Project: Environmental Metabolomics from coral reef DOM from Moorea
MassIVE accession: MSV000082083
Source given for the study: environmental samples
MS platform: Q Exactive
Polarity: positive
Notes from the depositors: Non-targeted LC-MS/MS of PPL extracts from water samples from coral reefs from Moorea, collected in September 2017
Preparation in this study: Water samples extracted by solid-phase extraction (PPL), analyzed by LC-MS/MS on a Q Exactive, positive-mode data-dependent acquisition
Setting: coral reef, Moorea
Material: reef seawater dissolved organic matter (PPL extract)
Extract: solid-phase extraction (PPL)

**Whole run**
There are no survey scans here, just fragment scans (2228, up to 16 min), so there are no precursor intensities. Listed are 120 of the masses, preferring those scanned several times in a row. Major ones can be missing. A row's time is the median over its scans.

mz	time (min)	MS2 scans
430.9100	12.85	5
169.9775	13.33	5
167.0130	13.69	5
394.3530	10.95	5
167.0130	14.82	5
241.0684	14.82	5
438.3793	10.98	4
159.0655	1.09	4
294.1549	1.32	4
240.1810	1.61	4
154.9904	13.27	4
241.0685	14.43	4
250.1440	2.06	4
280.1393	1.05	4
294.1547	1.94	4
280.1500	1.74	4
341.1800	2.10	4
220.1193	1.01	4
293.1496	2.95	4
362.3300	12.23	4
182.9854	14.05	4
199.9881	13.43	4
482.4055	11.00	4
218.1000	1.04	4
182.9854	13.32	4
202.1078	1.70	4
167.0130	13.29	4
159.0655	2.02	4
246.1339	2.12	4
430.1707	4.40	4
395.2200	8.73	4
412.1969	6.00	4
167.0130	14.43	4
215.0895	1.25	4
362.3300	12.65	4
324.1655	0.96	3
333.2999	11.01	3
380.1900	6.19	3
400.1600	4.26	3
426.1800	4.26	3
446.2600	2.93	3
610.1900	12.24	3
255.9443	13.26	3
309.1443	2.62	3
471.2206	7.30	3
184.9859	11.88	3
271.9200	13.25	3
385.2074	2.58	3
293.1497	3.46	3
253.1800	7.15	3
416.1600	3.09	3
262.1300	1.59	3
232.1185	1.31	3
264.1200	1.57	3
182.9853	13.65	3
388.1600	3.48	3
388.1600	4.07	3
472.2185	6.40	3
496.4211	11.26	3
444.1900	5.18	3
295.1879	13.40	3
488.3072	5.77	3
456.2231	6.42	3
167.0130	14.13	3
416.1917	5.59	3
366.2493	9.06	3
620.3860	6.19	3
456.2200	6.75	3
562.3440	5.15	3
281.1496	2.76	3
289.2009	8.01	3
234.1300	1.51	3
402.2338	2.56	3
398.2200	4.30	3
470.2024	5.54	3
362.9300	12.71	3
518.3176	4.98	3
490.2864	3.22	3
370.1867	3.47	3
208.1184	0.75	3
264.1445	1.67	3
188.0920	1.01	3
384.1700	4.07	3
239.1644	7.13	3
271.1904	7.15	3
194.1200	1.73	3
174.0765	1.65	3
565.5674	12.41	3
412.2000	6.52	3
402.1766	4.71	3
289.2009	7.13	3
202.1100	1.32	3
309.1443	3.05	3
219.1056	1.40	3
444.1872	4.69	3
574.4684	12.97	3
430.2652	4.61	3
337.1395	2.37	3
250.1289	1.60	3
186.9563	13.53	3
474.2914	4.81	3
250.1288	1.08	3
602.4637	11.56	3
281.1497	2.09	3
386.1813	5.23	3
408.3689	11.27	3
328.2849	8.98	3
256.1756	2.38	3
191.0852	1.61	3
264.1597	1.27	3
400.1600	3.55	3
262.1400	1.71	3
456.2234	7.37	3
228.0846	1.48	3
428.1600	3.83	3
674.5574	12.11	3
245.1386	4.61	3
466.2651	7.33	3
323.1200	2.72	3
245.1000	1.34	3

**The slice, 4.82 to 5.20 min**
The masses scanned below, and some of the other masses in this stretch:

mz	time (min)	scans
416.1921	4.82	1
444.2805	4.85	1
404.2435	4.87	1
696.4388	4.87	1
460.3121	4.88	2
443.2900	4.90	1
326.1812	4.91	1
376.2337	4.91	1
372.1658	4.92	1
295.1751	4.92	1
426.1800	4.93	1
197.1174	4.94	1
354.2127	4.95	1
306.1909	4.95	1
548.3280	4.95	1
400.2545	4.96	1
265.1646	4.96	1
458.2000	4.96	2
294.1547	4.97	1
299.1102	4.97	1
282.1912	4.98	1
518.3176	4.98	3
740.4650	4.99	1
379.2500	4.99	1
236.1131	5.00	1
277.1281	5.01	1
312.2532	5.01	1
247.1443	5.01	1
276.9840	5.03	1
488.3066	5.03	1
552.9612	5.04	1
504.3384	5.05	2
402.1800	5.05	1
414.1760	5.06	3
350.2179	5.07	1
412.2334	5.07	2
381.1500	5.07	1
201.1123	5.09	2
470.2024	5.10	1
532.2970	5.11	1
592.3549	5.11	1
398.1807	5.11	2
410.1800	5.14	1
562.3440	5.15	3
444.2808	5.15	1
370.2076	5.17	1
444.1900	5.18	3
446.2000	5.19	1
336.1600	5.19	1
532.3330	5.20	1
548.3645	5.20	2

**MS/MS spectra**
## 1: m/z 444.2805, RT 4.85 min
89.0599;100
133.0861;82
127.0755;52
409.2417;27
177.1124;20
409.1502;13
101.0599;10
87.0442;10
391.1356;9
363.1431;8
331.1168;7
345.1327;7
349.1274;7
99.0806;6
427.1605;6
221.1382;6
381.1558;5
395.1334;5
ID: Ion C19H42NO10+, likely [M+NH4]+ of C19H38O10; structure open. Confidence 0.87.
Assigned peaks:
  221.1382 = C10H21O5+
  177.1124 = C8H17O4+
  133.0861 = C6H13O3+
  127.0755 = C7H11O2+
  101.0599 = C5H9O2+
  99.0806 = C6H11O+
  89.0599 = C4H9O2+
  87.0442 = C4H7O2+

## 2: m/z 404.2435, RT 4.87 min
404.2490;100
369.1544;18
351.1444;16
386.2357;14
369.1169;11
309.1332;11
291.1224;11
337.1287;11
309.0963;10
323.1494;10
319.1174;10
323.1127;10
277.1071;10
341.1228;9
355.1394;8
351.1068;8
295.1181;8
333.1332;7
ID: Formula: undetermined. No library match.

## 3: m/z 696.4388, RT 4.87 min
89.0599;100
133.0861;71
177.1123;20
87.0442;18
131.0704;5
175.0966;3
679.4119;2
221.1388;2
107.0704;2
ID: Likely HO-PEG15-OH, OCCOCCOCCOCCOCCOCCOCCOCCOCCOCCOCCOCCOCCOCCOCCO (C30H62O16, [M+NH4]+). Confidence 0.89. Likely class: Organooxygen compounds.
Chance of each structure for C30H62O16 [M+NH4]+:
  0.89 HO-PEG15-OH, OCCOCCOCCOCCOCCOCCOCCOCCOCCOCCOCCOCCOCCOCCOCCO
  0.11 none of these
Assigned peaks:
  177.1123 = C8H17O4+
  133.0861 = C6H13O3+
  131.0704 = C6H11O3+
  89.0599 = C4H9O2+
  87.0442 = C4H7O2+

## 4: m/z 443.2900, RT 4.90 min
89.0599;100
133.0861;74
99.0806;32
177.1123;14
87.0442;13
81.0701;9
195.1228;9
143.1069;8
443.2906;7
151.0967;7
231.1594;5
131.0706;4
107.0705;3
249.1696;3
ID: Small ions: 151.0967 C6H15O4+, 143.1069 C8H15O2+, 133.0861 C6H13O3+, 99.0806 C6H11O+, 89.0599 C4H9O2+, 87.0442 C4H7O2+, 81.0701 C6H9+. Possible markers: 133.0861 (polyethylene glycol unit), 89.0599 (polyethylene glycol unit). Formula candidates: C22H45NaO5P+, score 0.11. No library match.

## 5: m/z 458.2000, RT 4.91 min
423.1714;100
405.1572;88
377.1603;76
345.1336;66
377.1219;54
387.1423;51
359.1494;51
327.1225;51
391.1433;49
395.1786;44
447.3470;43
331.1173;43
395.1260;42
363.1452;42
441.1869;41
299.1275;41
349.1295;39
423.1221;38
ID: Composition C21H32NO10+; not identified further. Confidence 0.99.
Assigned peaks:
  377.1603 = C20H25O7+
  363.1452 = C19H23O7+
  359.1494 = C20H23O6+
  349.1295 = C18H21O7+
  345.1336 = C19H21O6+
  331.1173 = C18H19O6+
  327.1225 = C19H19O5+
  299.1275 = C18H19O4+

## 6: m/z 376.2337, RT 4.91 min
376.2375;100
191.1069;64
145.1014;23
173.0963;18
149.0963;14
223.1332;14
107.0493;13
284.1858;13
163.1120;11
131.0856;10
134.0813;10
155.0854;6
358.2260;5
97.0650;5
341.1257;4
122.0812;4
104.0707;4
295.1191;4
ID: Formula candidates: C18H34NO7+, score 0.89. If right, neutral C18H33NO7, [M+H]+. If C18H34NO7+: assigned product ions: 284.1858 C15H26NO4+, 191.1069 C12H15O2+, 173.0963 C12H13O+, 163.1120 C11H15O+, 155.0854 C12H11+, 149.0963 C10H13O+, 145.1014 C11H13+, 134.0813 C5H12NO3+, 131.0856 C10H11+, 122.0812 C4H12NO3+, 107.0493 C7H7O+, 104.0707 C4H10NO2+, 97.0650 C6H9O+. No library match.

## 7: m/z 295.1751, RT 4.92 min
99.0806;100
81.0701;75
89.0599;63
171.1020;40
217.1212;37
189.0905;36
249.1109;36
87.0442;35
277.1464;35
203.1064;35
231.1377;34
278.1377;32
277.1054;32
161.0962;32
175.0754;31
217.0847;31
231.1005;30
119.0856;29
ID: Ion C13H27O7+, likely [M+H]+ of C13H26O7; structure open. A better scan would help confirm this. Confidence 0.84.
Assigned peaks:
  161.0962 = C11H13O+
  119.0856 = C9H11+
  99.0806 = C6H11O+
  89.0599 = C4H9O2+
  87.0442 = C4H7O2+
  81.0701 = C6H9+

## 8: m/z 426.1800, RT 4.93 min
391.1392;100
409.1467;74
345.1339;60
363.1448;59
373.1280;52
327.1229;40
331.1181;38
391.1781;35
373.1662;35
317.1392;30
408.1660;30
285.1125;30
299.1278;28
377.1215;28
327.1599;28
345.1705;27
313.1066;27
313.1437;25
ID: Formula: undetermined. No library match.

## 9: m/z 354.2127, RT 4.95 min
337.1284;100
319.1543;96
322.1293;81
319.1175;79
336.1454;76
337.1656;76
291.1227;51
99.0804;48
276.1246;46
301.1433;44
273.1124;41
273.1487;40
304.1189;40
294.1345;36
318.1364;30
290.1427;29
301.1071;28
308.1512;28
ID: Small ions: 99.0804 C6H11O+. Formula: undetermined. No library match.

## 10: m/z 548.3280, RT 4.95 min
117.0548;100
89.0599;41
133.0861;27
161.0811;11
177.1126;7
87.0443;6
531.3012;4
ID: Likely COC(=O)COCCOCCOCCOCCOCCOCCOCCOCCOCCOCCO (C23H46O13, [M+NH4]+). Confidence 0.73. Likely class: Carboxylic acids and derivatives.
Chance of each structure for C23H46O13 [M+NH4]+:
  0.73 COC(=O)COCCOCCOCCOCCOCCOCCOCCOCCOCCOCCO
  0.04 O=C(O)CCOCCOCCOCCOCCOCCOCCOCCOCCOCCOCCO
  0.23 none of these
Assigned peaks:
  177.1126 = C8H17O4+
  161.0811 = C7H13O4+
  133.0861 = C6H13O3+
  117.0548 = C5H9O3+
  89.0599 = C4H9O2+
  87.0443 = C4H7O2+

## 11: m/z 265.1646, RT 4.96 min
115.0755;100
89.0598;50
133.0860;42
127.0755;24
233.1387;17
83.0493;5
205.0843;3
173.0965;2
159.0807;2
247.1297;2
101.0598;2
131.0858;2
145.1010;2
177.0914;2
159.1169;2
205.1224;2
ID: Composition C12H25O6+; not identified further. Confidence 1.00.
Assigned peaks:
  233.1387 = C11H21O5+ (loss of CH4O)
  133.0860 = C6H13O3+
  127.0755 = C7H11O2+
  115.0755 = C6H11O2+
  89.0598 = C4H9O2+
  83.0493 = C5H7O+

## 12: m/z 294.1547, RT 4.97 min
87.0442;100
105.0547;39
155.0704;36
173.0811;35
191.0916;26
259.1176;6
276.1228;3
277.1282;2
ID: Tentatively 3R-[3R-(3R-Hydroxybutyryloxy)-butyryloxy)buteric acid, CC(O)CC(=O)OC(C)CC(=O)OC(C)CC(=O)O (C12H20O7, [M+NH4]+). Confidence 0.70. Likely class: Carboxylic acids and derivatives.
Chance of each structure for C12H20O7 [M+NH4]+:
  0.70 3R-[3R-(3R-Hydroxybutyryloxy)-butyryloxy)buteric acid, CC(O)CC(=O)OC(C)CC(=O)OC(C)CC(=O)O
  0.30 none of these
Assigned peaks:
  259.1176 = C12H19O6+ (loss of H2O + NH3)
  191.0916 = C8H15O5+
  173.0811 = C8H13O4+
  155.0704 = C8H11O3+
  105.0547 = C4H9O3+
  87.0442 = C4H7O2+

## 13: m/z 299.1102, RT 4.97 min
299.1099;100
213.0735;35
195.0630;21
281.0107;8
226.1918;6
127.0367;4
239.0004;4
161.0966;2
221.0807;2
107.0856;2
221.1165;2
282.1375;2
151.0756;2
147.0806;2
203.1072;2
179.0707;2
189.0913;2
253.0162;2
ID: Comes out with scan 12, and the two masses fit one molecule, C12H20O7, as [M+NH4]+ there and [M+Na]+ here. So this ion is probably C12H20NaO7+.
Chance of each structure for C12H20O7 [M+Na]+:
  0.49 3R-[3R-(3R-Hydroxybutyryloxy)-butyryloxy)buteric acid, CC(O)CC(=O)OC(C)CC(=O)OC(C)CC(=O)O
  0.51 none of these
Assigned peaks:
  299.1099 = C12H20NaO7+ precursor
  221.0807 = C12H13O4+
  213.0735 = C8H14NaO5+ (loss of C4H6O2)
  195.0630 = C8H12NaO4+
  179.0707 = C10H11O3+
  161.0966 = C11H13O+
  151.0756 = C9H11O2+
  147.0806 = C10H11O+
  127.0367 = C4H8NaO3+
  107.0856 = C8H11+

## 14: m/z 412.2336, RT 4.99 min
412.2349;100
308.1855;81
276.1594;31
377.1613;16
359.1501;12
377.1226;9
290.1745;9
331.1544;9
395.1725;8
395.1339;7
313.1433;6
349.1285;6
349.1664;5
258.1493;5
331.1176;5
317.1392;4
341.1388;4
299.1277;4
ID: Ion C21H34NO7+, likely [M+H]+ of C21H33NO7; structure open. Confidence 0.73.
Assigned peaks:
  412.2349 = C21H34NO7+ precursor
  331.1544 = C19H23O5+
  317.1392 = C18H21O5+
  313.1433 = C19H21O4+
  308.1855 = C17H26NO4+
  299.1277 = C18H19O4+
  290.1745 = C17H24NO3+
  276.1594 = C16H22NO3+

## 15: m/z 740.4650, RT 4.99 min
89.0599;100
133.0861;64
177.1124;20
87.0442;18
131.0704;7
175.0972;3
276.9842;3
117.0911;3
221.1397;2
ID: Likely HO-PEG16-OH, OCCOCCOCCOCCOCCOCCOCCOCCOCCOCCOCCOCCOCCOCCOCCOCCO (C32H66O17, [M+NH4]+). Confidence 0.84. Likely class: Organooxygen compounds.
Chance of each structure for C32H66O17 [M+NH4]+:
  0.84 HO-PEG16-OH, OCCOCCOCCOCCOCCOCCOCCOCCOCCOCCOCCOCCOCCOCCOCCOCCO
  0.16 none of these
Assigned peaks:
  177.1124 = C8H17O4+
  133.0861 = C6H13O3+
  131.0704 = C6H11O3+
  89.0599 = C4H9O2+
  87.0442 = C4H7O2+

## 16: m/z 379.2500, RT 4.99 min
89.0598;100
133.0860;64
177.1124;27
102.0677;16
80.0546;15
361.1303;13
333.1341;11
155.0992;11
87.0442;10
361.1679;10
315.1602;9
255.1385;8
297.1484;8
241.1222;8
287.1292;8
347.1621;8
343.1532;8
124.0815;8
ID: Best ion formula, uncertain: C22H35O5+. Confidence 0.76.
Assigned peaks:
  87.0442 = C4H7O2+

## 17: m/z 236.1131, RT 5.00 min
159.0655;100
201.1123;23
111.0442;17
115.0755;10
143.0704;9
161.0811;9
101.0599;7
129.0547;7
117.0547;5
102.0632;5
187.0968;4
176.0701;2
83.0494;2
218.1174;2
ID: Ion C9H18NO6+, likely [M+NH4]+ of C9H14O6; structure open. Confidence 0.98.
Chance of each structure for C9H14O6 [M+NH4]+:
  0.24 triacetin, CC(=O)OCC(COC(C)=O)OC(C)=O
  0.09 1,1-diacetyloxypropan-2-yl acetate, CC(=O)OC(C)C(OC(C)=O)OC(C)=O
  0.09 6-(acetyloxymethoxy)-6-oxohexanoic acid, CC(=O)OCOC(=O)CCCCC(=O)O
  0.05 3,3-diacetyloxypropyl acetate, CC(=O)OCCC(OC(C)=O)OC(C)=O
  0.53 none of these
Assigned peaks:
  161.0811 = C7H13O4+ (loss of C2H5NO2)
  159.0655 = C7H11O4+ (loss of C2H7NO2)
  143.0704 = C7H11O3+ (loss of C2H7NO3)
  129.0547 = C6H9O3+
  117.0547 = C5H9O3+
  115.0755 = C6H11O2+
  111.0442 = C6H7O2+
  101.0599 = C5H9O2+

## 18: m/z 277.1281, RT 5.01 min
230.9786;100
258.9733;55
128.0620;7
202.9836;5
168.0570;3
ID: Appears at about the same time as scan 12, and the two masses fit one molecule, C12H20O7, as [M+NH4]+ there and [M+H]+ here. That would make the ion C12H21O7+.

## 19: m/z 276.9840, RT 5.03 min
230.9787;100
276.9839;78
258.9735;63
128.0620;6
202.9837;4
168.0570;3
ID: Likely inorganic or metal-containing ion. Confidence 0.80.

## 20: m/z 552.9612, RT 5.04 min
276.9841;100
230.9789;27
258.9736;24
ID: Likely inorganic or metal-containing ion. Confidence 0.80.

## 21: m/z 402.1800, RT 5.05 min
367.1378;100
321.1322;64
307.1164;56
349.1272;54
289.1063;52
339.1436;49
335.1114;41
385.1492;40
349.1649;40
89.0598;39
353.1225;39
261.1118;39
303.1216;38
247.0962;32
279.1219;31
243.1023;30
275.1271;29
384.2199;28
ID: Likely calcium adduct ion: CaC17H32NO7+. Confidence 0.85.

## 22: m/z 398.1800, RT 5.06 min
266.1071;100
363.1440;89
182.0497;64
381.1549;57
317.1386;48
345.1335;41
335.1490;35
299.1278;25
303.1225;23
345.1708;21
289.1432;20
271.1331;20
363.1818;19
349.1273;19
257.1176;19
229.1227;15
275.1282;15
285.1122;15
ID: Ion C19H28NO8+, likely [M+NH4]+ of C19H24O8; structure open. Confidence 0.97.
Assigned peaks:
  381.1549 = C19H25O8+ (loss of NH3)
  363.1440 = C19H23O7+ (loss of H2O + NH3)
  349.1273 = C18H21O7+
  345.1335 = C19H21O6+ (loss of 2 H2O + NH3)
  335.1490 = C18H23O6+ (loss of CH5NO2)
  317.1386 = C18H21O5+
  303.1225 = C17H19O5+
  299.1278 = C18H19O4+
  289.1432 = C17H21O4+
  285.1122 = C17H17O4+
  275.1282 = C16H19O4+
  271.1331 = C17H19O3+
  257.1176 = C16H17O3+
  229.1227 = C15H17O2+

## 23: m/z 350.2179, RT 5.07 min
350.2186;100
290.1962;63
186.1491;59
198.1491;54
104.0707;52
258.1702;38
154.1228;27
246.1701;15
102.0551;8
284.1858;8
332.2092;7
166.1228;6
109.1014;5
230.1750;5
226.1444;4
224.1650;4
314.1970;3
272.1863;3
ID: Composition C16H32NO7+; not identified further. Confidence 0.99. Likely class: Carboxylic acids and derivatives.
Assigned peaks:
  350.2186 = C16H32NO7+ precursor
  314.1970 = C16H28NO5+ (loss of 2 H2O)
  290.1962 = C14H28NO5+ (loss of C2H4O2)
  284.1858 = C15H26NO4+
  272.1863 = C14H26NO4+ (loss of C2H6O3)
  258.1702 = C13H24NO4+ (loss of C3H8O3)
  246.1701 = C12H24NO4+
  230.1750 = C12H24NO3+
  224.1650 = C13H22NO2+
  198.1491 = C11H20NO2+
  186.1491 = C10H20NO2+
  166.1228 = C10H16NO+
  154.1228 = C9H16NO+
  109.1014 = C8H13+
  104.0707 = C4H10NO2+
  102.0551 = C4H8NO2+

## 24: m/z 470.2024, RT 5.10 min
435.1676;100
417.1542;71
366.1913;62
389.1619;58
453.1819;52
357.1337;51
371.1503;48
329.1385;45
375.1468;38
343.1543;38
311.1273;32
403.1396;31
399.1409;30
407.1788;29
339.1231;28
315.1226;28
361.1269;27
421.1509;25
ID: Composition C22H32NO10+; not identified further. Confidence 0.99.
Assigned peaks:
  421.1509 = C21H25O9+
  417.1542 = C22H25O8+ (loss of 2 H2O + NH3)
  407.1788 = C17H29NO10+•
  403.1396 = C21H23O8+
  371.1503 = C21H23O6+
  366.1913 = C19H28NO6+
  357.1337 = C20H21O6+
  343.1543 = C20H23O5+
  339.1231 = C20H19O5+
  329.1385 = C19H21O5+
  311.1273 = C19H19O4+

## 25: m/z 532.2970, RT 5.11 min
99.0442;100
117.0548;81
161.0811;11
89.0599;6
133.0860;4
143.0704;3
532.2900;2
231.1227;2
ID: Tentatively O=C(O)CCOCCOCCOCCOCCOCCOCCOCCOCCOCCC(=O)O or a related isomer (C22H42O13, [M+NH4]+). Confidence 0.51. Likely class: Carboxylic acids and derivatives.
Chance of each structure for C22H42O13 [M+NH4]+:
  0.38 O=C(O)CCOCCOCCOCCOCCOCCOCCOCCOCCOCCC(=O)O
  0.05 O=C(CCOCCC(=O)OCCOCCOCCOCCO)OCCOCCOCCOCCO (in silico)
  0.57 none of these
Assigned peaks:
  161.0811 = C7H13O4+
  133.0860 = C6H13O3+
  117.0548 = C5H9O3+
  99.0442 = C5H7O2+
  89.0599 = C4H9O2+

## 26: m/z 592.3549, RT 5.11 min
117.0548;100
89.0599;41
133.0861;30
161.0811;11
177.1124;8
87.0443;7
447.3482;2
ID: Likely COC(=O)COCCOCCOCCOCCOCCOCCOCCOCCOCCOCCOCCO (C25H50O14, [M+NH4]+). Confidence 0.74. Likely class: Carboxylic acids and derivatives.
Chance of each structure for C25H50O14 [M+NH4]+:
  0.74 COC(=O)COCCOCCOCCOCCOCCOCCOCCOCCOCCOCCOCCO
  0.26 none of these
Assigned peaks:
  177.1124 = C8H17O4+
  161.0811 = C7H13O4+
  133.0861 = C6H13O3+
  117.0548 = C5H9O3+
  89.0599 = C4H9O2+
  87.0443 = C4H7O2+

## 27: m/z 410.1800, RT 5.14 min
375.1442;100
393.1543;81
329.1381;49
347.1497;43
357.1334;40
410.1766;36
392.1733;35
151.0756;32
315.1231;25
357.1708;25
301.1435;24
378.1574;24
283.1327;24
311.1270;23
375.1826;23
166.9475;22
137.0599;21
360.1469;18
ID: Ion C20H28NO8+, likely [M+NH4]+ of C20H24O8; structure open. Confidence 0.94.
Assigned peaks:
  410.1766 = C20H28NO8+ precursor
  393.1543 = C20H25O8+ (loss of NH3)
  375.1442 = C20H23O7+ (loss of H2O + NH3)
  357.1334 = C20H21O6+ (loss of 2 H2O + NH3)
  347.1497 = C19H23O6+ (loss of CH5NO2)
  329.1381 = C19H21O5+
  315.1231 = C18H19O5+
  311.1270 = C19H19O4+
  301.1435 = C18H21O4+
  283.1327 = C18H19O3+
  151.0756 = C9H11O2+
  137.0599 = C8H9O2+

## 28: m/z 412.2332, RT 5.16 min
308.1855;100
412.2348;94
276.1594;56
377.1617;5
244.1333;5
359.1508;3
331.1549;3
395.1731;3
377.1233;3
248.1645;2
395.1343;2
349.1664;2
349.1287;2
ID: Best ion formula, uncertain: C21H34NO7+. A better scan would help confirm this. Confidence 0.72.
Assigned peaks:
  412.2348 = C21H34NO7+ precursor
  308.1855 = C17H26NO4+
  276.1594 = C16H22NO3+

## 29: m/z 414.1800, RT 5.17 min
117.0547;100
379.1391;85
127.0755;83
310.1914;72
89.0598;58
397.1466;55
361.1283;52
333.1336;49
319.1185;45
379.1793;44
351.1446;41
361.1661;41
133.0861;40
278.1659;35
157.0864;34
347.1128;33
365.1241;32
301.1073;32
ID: Likely metal adduct ion. A better scan would help confirm this. Confidence 0.73.

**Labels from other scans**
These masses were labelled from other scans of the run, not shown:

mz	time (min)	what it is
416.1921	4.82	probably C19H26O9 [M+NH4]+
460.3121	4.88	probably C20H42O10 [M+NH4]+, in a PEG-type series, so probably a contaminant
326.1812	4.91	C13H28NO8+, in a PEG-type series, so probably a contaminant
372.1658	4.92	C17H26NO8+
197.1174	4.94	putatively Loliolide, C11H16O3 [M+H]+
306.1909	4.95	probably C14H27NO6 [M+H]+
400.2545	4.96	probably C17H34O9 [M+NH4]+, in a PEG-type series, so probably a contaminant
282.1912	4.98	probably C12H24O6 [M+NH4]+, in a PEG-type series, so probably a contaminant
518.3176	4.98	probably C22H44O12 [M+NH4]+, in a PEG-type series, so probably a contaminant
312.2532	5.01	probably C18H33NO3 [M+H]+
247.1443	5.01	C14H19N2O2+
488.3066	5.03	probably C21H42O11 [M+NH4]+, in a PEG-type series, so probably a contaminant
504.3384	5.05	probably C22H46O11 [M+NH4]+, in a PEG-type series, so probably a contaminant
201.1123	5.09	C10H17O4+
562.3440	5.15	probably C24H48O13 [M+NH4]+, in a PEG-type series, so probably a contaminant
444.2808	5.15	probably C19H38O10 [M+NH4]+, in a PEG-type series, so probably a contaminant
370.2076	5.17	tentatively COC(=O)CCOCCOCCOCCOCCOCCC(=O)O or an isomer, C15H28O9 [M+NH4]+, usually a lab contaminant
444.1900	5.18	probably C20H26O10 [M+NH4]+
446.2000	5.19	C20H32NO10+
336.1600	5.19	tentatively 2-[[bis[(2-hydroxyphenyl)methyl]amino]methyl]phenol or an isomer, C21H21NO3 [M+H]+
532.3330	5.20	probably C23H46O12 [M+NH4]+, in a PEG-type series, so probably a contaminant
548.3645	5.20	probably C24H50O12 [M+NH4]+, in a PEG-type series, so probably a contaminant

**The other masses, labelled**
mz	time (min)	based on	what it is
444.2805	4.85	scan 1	probably C19H38O10 [M+NH4]+, in a PEG-type series, so probably a contaminant
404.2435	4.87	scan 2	unassigned
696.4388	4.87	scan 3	likely HO-PEG15-OH, C30H62O16 [M+NH4]+, usually a lab contaminant
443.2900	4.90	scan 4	unassigned
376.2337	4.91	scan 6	unassigned
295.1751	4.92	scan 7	probably C13H26O7 [M+H]+
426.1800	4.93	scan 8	unassigned
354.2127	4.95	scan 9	unassigned
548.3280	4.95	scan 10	likely COC(=O)COCCOCCOCCOCCOCCOCCOCCOCCOCCOCCO, C23H46O13 [M+NH4]+, usually a lab contaminant
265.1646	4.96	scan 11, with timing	probably [M+H]+ of the molecule that gives 282.1912 (C12H24O6), in a PEG-type series, so probably a contaminant
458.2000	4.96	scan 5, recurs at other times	C21H32NO10+ (perhaps background, or a peak's tail)
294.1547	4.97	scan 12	tentatively 3R-[3R-(3R-Hydroxybutyryloxy)-butyryloxy)buteric acid, C12H20O7 [M+NH4]+
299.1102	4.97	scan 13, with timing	probably [M+Na]+ of the molecule that gives 294.1547 (C12H20O7)
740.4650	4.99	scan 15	likely HO-PEG16-OH, C32H66O17 [M+NH4]+, usually a lab contaminant
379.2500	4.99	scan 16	tentatively C22H35O5+
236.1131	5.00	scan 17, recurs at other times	probably C9H14O6 [M+NH4]+ (perhaps background, or a peak's tail)
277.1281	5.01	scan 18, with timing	probably [M+H]+ of the molecule that gives 294.1547 (C12H20O7)
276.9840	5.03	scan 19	probably an inorganic or metal-containing ion
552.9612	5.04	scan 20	probably an inorganic or metal-containing ion
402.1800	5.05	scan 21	probably a calcium adduct ion
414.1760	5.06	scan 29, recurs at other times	probably a metal adduct ion (perhaps background, or a peak's tail)
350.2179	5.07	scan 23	C16H32NO7+
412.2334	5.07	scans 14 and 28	probably C21H33NO7 [M+H]+
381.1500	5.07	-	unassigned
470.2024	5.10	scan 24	C22H32NO10+
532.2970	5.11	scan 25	tentatively O=C(O)CCOCCOCCOCCOCCOCCOCCOCCOCCOCCC(=O)O or an isomer, C22H42O13 [M+NH4]+, usually a lab contaminant
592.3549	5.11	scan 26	likely COC(=O)COCCOCCOCCOCCOCCOCCOCCOCCOCCOCCOCCO, C25H50O14 [M+NH4]+, usually a lab contaminant
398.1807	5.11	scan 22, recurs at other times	probably C19H24O8 [M+NH4]+ (perhaps background, or a peak's tail)
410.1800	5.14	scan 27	probably C20H24O8 [M+NH4]+

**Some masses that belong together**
- At 4.97 min, 3 masses probably come from one molecule, tentatively 3R-[3R-(3R-Hydroxybutyryloxy)-butyryloxy)buteric acid (C12H20O7): 294.1547 [M+NH4]+, 277.1281 [M+H]+ and 299.1102 [M+Na]+.
- At 4.98 min, 2 masses probably come from one molecule, C12H24O6, in a PEG-type series, so probably a contaminant: 282.1912 [M+NH4]+ and 265.1646 [M+H]+.